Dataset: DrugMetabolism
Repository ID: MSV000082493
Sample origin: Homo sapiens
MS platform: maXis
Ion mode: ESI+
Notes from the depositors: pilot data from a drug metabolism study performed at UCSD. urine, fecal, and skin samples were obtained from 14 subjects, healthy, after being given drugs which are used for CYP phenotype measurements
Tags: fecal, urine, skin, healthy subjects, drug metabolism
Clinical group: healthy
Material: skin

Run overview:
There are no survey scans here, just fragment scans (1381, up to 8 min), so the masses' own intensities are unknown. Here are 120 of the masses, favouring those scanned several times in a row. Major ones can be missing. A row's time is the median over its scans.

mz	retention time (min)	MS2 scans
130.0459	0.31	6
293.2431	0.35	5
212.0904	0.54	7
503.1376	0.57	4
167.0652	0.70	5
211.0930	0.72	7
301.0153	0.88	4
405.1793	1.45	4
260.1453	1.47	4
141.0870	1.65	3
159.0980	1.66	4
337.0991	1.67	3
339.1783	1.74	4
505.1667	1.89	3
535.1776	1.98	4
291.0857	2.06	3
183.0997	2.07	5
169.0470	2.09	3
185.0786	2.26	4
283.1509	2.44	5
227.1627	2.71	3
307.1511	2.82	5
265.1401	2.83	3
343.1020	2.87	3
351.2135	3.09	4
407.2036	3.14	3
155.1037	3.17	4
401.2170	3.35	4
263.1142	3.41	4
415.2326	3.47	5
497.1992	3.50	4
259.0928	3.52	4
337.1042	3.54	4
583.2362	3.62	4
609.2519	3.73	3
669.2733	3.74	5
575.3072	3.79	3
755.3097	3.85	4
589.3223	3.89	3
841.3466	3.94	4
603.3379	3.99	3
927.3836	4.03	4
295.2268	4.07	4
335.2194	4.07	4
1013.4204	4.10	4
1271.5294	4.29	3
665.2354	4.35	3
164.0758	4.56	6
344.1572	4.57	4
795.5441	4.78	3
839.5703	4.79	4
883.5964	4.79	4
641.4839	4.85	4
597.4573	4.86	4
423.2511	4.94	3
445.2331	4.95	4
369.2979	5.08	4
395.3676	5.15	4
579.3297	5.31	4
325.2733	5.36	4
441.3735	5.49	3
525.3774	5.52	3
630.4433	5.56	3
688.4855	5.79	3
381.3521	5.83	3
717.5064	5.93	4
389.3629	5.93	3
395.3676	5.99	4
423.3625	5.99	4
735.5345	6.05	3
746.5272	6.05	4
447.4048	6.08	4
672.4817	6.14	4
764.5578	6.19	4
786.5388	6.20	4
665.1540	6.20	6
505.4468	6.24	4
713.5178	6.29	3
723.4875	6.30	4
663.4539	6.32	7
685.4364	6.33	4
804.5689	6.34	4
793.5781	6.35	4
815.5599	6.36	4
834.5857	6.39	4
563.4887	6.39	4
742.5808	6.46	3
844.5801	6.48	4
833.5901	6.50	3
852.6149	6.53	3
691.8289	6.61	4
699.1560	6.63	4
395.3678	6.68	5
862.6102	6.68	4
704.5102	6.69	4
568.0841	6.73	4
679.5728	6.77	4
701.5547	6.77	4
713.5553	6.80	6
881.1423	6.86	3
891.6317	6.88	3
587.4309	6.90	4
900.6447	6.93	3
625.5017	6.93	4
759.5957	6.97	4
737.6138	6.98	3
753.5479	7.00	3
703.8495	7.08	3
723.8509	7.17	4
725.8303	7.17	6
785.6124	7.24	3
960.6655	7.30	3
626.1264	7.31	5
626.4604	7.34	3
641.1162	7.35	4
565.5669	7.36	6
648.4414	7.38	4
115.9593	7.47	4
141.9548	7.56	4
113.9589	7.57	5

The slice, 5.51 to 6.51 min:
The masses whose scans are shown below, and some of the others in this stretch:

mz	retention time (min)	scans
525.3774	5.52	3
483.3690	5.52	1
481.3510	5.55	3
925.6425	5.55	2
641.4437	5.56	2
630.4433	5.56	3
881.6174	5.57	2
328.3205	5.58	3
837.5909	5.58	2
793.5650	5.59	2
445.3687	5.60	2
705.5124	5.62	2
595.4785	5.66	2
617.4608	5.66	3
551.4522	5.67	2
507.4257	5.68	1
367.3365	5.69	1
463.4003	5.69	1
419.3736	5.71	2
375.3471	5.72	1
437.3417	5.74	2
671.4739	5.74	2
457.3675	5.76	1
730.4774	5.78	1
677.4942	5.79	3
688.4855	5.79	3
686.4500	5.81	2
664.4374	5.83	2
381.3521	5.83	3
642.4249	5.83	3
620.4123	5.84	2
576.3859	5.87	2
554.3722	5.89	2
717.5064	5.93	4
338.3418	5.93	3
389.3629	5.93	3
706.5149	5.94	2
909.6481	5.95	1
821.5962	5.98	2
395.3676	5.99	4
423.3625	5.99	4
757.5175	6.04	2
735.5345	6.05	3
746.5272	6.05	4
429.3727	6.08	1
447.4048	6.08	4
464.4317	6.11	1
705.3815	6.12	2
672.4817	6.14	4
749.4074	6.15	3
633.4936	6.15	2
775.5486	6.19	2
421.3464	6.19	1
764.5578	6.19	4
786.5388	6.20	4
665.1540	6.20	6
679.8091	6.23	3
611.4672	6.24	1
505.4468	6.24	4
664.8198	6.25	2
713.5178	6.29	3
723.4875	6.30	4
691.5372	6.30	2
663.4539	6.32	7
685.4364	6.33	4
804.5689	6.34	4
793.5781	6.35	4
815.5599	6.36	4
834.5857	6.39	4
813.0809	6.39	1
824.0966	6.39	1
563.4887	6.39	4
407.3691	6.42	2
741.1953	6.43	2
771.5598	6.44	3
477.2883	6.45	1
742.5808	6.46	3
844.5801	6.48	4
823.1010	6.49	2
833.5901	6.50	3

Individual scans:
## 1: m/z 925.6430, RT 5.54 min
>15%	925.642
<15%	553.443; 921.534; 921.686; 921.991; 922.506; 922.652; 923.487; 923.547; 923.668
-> Tentative composition C46H94NaO16+. This ion alone may not settle the call.

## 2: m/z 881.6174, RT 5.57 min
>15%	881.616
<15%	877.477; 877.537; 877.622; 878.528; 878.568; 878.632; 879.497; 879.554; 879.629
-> Tentative composition C44H90NaO15+. This ion alone may not settle the call.

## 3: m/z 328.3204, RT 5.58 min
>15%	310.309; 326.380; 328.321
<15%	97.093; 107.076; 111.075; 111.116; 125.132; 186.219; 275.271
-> Tentative composition C20H42NO2+.

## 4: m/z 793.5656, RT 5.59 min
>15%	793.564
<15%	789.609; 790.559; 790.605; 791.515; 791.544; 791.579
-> Tentative composition C44H83NaO8P+. This ion alone may not settle the call.

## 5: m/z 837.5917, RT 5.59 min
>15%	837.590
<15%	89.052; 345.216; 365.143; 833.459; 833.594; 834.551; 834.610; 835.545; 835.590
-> Tentative composition C42H86NaO14+. This ion alone may not settle the call.

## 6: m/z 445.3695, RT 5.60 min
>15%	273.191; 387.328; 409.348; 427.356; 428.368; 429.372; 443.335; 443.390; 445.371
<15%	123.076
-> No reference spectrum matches. No confident formula. Losses from the precursor: H2O to 427.356, 2 H2O to 409.348.

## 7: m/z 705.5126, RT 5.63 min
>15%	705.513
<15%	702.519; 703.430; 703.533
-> Tentative composition C36H74NaO11+. This ion alone may not settle the call.

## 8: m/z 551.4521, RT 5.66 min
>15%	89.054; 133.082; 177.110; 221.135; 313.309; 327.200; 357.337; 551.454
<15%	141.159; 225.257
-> Likely formula C30H62O8 ([M+H]+, ion C30H63O8+).

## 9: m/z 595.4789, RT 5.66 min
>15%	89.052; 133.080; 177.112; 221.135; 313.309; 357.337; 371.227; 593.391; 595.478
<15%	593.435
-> Likely formula C32H66O9 ([M+H]+, ion C32H67O9+).

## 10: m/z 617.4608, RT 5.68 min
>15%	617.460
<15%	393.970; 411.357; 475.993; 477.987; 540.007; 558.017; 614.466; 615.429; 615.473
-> Appears at about the same time as scan 9, and together they fit one molecule, C32H66O9, as [M+H]+ there and [M+Na]+ here. The ion is then C32H66NaO9+.

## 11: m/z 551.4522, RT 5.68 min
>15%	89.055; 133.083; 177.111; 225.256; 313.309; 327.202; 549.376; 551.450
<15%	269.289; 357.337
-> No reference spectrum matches. No confident formula.

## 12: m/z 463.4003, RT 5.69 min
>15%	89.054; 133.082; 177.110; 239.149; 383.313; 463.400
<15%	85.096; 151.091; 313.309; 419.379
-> Tentative composition C26H55O6+.

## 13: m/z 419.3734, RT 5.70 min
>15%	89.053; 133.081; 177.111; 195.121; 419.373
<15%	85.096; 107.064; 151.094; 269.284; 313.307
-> Likely formula C24H50O5 ([M+H]+, ion C24H51O5+).

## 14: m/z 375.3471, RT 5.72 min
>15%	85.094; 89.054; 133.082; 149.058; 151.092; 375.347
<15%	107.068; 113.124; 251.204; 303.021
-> Tentative composition C22H47O4+. A better scan would help confirm this. Some main peaks are unassigned, so the spectrum may be mixed.

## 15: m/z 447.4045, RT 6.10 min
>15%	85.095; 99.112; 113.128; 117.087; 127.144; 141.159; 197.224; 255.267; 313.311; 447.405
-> Likely formula C26H54O5 ([M+H]+, ion C26H55O5+). Some main peaks are unassigned, so the spectrum may be mixed.

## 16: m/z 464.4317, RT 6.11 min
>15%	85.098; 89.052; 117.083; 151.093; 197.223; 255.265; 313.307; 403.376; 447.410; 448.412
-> Appears at about the same time as scan 15, and together they fit one molecule, C26H54O5, as [M+H]+ there and [M+NH4]+ here. So this ion is probably C26H58NO5+.

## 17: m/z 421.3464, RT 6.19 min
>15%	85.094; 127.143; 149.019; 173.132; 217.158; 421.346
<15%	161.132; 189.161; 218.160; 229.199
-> Tentative composition C30H45O+.
Possible structures (probability):
- CC(C)C1C(O)CC2(C)CCC3(C)C(=CCC4C5(C)C=CC(=O)C(C)(C)C5CCC43C)C12 as [M+H-H2O]+ (7%)
- C=C1CCC2(C)CCC3(C)C(=CCC4C5(C)CCC(=O)C(C)(C)C5=CCC43C)C2C1C as [M+H]+ (4%)
- not listed (89%)
Peak formulas, by exact mass:
- 421.346 precursor
- 217.158 C15H21O+
- 173.132 C13H17+
- 161.132 C12H17+

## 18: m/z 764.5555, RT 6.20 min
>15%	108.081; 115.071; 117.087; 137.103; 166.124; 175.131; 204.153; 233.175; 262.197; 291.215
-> Tentative composition C42H79NNaO9+. This ion alone may not settle the call.

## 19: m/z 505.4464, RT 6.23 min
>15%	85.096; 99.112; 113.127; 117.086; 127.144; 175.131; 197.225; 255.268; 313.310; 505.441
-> Tentative composition C29H61O6+. Some main peaks are unassigned, so the spectrum may be mixed.

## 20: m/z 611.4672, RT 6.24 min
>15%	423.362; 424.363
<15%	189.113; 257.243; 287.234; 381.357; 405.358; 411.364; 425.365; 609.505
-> Likely formula C39H62O5 ([M+H]+, ion C39H63O5+). Likely class: Prenol lipids. A better scan would help confirm this.
Peak formulas, by exact mass:
- 423.362 C30H47O+ (loss of C9H16O4)
- 287.234 C20H31O+
- 189.113 C9H17O4+

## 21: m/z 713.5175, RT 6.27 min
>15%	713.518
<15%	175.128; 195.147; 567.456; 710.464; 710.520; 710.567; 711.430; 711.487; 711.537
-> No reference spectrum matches. No confident formula. Losses from the precursor: C6H10O4 to 567.456.

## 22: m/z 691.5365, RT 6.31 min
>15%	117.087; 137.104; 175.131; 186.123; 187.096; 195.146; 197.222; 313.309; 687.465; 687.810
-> Tentative composition C38H75O10+. This ion alone may not settle the call. Some main peaks are unassigned, so the spectrum may be mixed.

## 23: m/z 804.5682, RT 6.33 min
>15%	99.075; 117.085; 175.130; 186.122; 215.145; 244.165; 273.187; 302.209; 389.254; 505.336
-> Tentative composition C45H79N3O7P+. This ion alone may not settle the call.
Peak formulas, by exact mass:
- 244.165 C11H22N3O3+
- 186.122 C8H16N3O2+

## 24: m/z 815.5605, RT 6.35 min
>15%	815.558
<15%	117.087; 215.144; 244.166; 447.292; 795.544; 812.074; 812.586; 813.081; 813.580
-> Tentative composition C46H81NaO8P+. This ion alone may not settle the call.

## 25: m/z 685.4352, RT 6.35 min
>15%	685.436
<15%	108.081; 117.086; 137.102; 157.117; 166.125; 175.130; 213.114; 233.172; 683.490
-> The ion is C42H63NaO4P+. This ion alone may not settle the call.

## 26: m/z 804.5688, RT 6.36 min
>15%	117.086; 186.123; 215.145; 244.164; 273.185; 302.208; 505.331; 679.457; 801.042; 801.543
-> Tentative composition C45H79N3O7P+. This ion alone may not settle the call.
Peak formulas, by exact mass:
- 505.331 C26H50O7P+
- 273.185 C18H25O2+
- 244.164 C11H22N3O3+
- 186.123 C8H16N3O2+

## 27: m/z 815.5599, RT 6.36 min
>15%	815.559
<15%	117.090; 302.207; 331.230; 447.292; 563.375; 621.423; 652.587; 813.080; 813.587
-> Tentative composition C46H81NaO8P+. This ion alone may not settle the call.

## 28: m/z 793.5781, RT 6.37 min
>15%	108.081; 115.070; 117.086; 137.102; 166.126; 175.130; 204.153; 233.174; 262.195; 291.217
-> Tentative composition C46H82O8P+. This ion alone may not settle the call.

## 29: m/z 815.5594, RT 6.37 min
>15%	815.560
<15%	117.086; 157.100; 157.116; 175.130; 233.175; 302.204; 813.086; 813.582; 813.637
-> Tentative composition C46H81NaO8P+. This ion alone may not settle the call.

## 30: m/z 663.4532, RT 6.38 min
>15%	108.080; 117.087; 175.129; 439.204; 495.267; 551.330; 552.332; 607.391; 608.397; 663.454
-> Level 3: C42H63O4P | [M+H]+ | Tris(2,4-di-tert-butylphenyl)phosphate or isomer | CC(C)(C)c1ccc(OP(=O)(Oc2ccc(C(C)(C)C)cc2C(C)(C)C)Oc2ccc(C(C)(C)C)cc2C(C)(C)C)c(C(C)(C)C)c1. Belongs to Organic acids and derivatives / Organic phosphoric acids and derivatives.
Peak formulas, by exact mass:
- 663.454 precursor
- 607.391 C38H56O4P+ (loss of C4H8)
- 551.330 C34H48O4P+ (loss of C8H16)
- 495.267 C30H40O4P+ (loss of C12H24)
- 439.204 C26H32O4P+

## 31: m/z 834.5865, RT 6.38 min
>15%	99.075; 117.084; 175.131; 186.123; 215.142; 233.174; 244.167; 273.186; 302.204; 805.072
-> Tentative composition C48H83NO8P+. What was isolated is the M+2 isotope of that ion.

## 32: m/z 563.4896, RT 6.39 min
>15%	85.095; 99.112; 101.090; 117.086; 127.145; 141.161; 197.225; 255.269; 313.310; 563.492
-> Likely formula C32H66O7 ([M+H]+, ion C32H67O7+). Some main peaks are unassigned, so the spectrum may be mixed.

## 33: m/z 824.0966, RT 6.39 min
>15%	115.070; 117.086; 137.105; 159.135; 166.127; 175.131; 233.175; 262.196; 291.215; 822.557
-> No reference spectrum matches. No confident formula.

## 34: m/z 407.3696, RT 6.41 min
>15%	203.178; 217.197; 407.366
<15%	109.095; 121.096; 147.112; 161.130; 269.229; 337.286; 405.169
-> The ion is C30H47+. A better scan would help confirm this.

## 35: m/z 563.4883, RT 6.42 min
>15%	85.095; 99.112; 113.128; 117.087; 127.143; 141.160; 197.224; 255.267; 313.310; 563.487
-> Likely formula C32H66O7 ([M+H]+, ion C32H67O7+). Some main peaks are unassigned, so the spectrum may be mixed.

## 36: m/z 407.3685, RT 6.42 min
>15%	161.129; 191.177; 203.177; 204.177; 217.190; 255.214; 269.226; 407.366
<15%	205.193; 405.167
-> The ion is C30H47+. A better scan would help confirm this.
Peak formulas, by exact mass:
- 407.366 precursor
- 269.226 C20H29+ (loss of C10H18)
- 205.193 C15H25+
- 203.177 C15H23+
- 191.177 C14H23+

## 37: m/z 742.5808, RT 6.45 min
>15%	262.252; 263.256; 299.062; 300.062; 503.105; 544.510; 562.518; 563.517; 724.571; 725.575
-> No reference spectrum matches. No confident formula. Losses from the precursor: H2O to 724.571, C6H12O6 to 562.518.

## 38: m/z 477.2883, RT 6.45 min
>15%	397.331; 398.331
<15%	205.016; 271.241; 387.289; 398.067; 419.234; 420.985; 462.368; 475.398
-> Tentative composition C22H46NaO7S+. A better scan would help confirm this.
Possible structures for C22H46O7S [M+Na]+ (probability):
- 2-[2-(2-hexadecoxyethoxy)ethoxy]ethyl hydrogen sulfate, CCCCCCCCCCCCCCCCOCCOCCOCCOS(=O)(=O)O (28%)
- not listed (72%)
Peak formulas, by exact mass:
- 397.331 C22H46NaO4+ (loss of SO3)
- 271.241 C20H31+

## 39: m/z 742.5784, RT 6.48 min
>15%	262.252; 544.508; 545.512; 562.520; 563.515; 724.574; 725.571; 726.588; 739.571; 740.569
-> Likely formula C42H79NO9 ([M+H]+, ion C42H80NO9+). Likely class: Sphingolipids.
Peak formulas, by exact mass:
- 724.574 C42H78NO8+ (loss of H2O)
- 563.515 C40H67O+
- 562.520 C36H68NO3+ (loss of C6H12O6)
- 544.508 C36H66NO2+ (loss of C6H14O7)
- 262.252 C18H32N+

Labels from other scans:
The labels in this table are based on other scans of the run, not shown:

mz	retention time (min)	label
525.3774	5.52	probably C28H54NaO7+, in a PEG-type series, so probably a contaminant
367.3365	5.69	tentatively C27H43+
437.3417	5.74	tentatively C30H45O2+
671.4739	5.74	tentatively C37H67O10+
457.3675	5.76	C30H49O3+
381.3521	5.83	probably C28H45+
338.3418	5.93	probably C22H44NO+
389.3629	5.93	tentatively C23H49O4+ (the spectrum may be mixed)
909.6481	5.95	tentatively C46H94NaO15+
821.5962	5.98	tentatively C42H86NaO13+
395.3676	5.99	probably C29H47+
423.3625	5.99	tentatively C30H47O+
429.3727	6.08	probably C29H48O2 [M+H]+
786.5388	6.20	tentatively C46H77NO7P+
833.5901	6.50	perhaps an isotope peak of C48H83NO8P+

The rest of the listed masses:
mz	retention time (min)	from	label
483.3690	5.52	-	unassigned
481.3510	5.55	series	probably a PEG-type polymer or detergent, one of a series with steps of C2H4O
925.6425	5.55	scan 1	tentatively C46H94NaO16+
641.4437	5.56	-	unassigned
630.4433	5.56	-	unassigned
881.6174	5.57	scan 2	tentatively C44H90NaO15+
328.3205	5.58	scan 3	tentatively C20H42NO2+
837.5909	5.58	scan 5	tentatively C42H86NaO14+
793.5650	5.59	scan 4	tentatively C44H83NaO8P+
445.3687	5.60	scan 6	unassigned
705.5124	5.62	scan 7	tentatively C36H74NaO11+
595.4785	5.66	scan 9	probably C32H66O9 [M+H]+, in a PEG-type series, so probably a contaminant
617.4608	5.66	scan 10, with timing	probably [M+Na]+ of the molecule that gives 595.4785 (C32H66O9), in a PEG-type series, so probably a contaminant
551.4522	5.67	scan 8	probably C30H62O8 [M+H]+, in a PEG-type series, so probably a contaminant
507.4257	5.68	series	probably a PEG-type polymer or detergent, one of a series with steps of C2H4O
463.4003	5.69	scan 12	tentatively C26H55O6+, in a PEG-type series, so probably a contaminant
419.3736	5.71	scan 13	probably C24H50O5 [M+H]+, in a PEG-type series, so probably a contaminant
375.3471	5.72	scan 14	tentatively C22H47O4+ (the spectrum may be mixed), in a PEG-type series, so probably a contaminant
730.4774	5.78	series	probably a PEG-type polymer or detergent, one of a series with steps of C2H4O
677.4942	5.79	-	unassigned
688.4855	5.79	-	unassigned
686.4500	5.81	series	probably a PEG-type polymer or detergent, one of a series with steps of C2H4O
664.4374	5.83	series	probably a PEG-type polymer or detergent, one of a series with steps of C2H4O
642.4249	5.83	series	probably a PEG-type polymer or detergent, one of a series with steps of C2H4O
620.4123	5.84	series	probably a PEG-type polymer or detergent, one of a series with steps of C2H4O
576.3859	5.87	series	probably a PEG-type polymer or detergent, one of a series with steps of C2H4O
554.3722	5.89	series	probably a PEG-type polymer or detergent, one of a series with steps of C2H4O
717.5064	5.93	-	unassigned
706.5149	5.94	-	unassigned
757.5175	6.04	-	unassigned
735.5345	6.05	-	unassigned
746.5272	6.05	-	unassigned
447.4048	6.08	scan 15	probably C26H54O5 [M+H]+ (the spectrum may be mixed)
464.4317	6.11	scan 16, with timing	probably [M+NH4]+ of the molecule that gives 447.4048 (C26H54O5)
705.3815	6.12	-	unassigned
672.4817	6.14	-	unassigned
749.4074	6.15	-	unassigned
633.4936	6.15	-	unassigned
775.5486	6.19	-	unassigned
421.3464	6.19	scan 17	tentatively C30H45O+
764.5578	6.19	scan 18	tentatively C42H79NNaO9+
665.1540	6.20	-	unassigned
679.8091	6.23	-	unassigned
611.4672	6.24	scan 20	probably C39H62O5 [M+H]+
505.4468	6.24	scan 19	tentatively C29H61O6+ (the spectrum may be mixed)
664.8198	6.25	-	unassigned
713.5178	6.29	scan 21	unassigned
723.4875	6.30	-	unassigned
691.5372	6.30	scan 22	tentatively C38H75O10+ (the spectrum may be mixed)
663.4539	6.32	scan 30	tentatively Tris(2,4-di-tert-butylphenyl)phosphate or an isomer, C42H63O4P [M+H]+, usually a lab contaminant
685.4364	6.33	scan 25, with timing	probably [M+Na]+ of the molecule that gives 663.4539 (tentatively Tris(2,4-di-tert-butylphenyl)phosphate or an isomer), usually a lab contaminant
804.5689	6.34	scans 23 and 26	tentatively C45H79N3O7P+
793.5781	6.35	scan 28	tentatively C46H82O8P+
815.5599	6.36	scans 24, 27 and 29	tentatively C46H81NaO8P+
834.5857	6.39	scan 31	perhaps an isotope peak of C48H83NO8P+
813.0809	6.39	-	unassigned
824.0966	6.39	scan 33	unassigned
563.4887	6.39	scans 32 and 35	probably C32H66O7 [M+H]+ (the spectrum may be mixed)
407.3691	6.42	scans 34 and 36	probably C30H47+
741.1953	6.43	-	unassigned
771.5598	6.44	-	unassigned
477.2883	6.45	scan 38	tentatively C22H46NaO7S+
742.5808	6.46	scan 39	probably C42H79NO9 [M+H]+
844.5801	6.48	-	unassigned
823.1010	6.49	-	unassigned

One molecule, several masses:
- At 5.66 min, 2 masses probably come from one molecule, C32H66O9, in a PEG-type series, so probably a contaminant: 595.4785 [M+H]+ and 617.4608 [M+Na]+.
- At 6.08 min, 2 masses probably come from one molecule, C26H54O5: 447.4048 [M+H]+ and 464.4317 [M+NH4]+.
- At 6.32 min, 2 masses probably come from one molecule, tentatively Tris(2,4-di-tert-butylphenyl)phosphate or an isomer (C42H63O4P), usually a lab contaminant: 663.4539 [M+H]+ and 685.4364 [M+Na]+.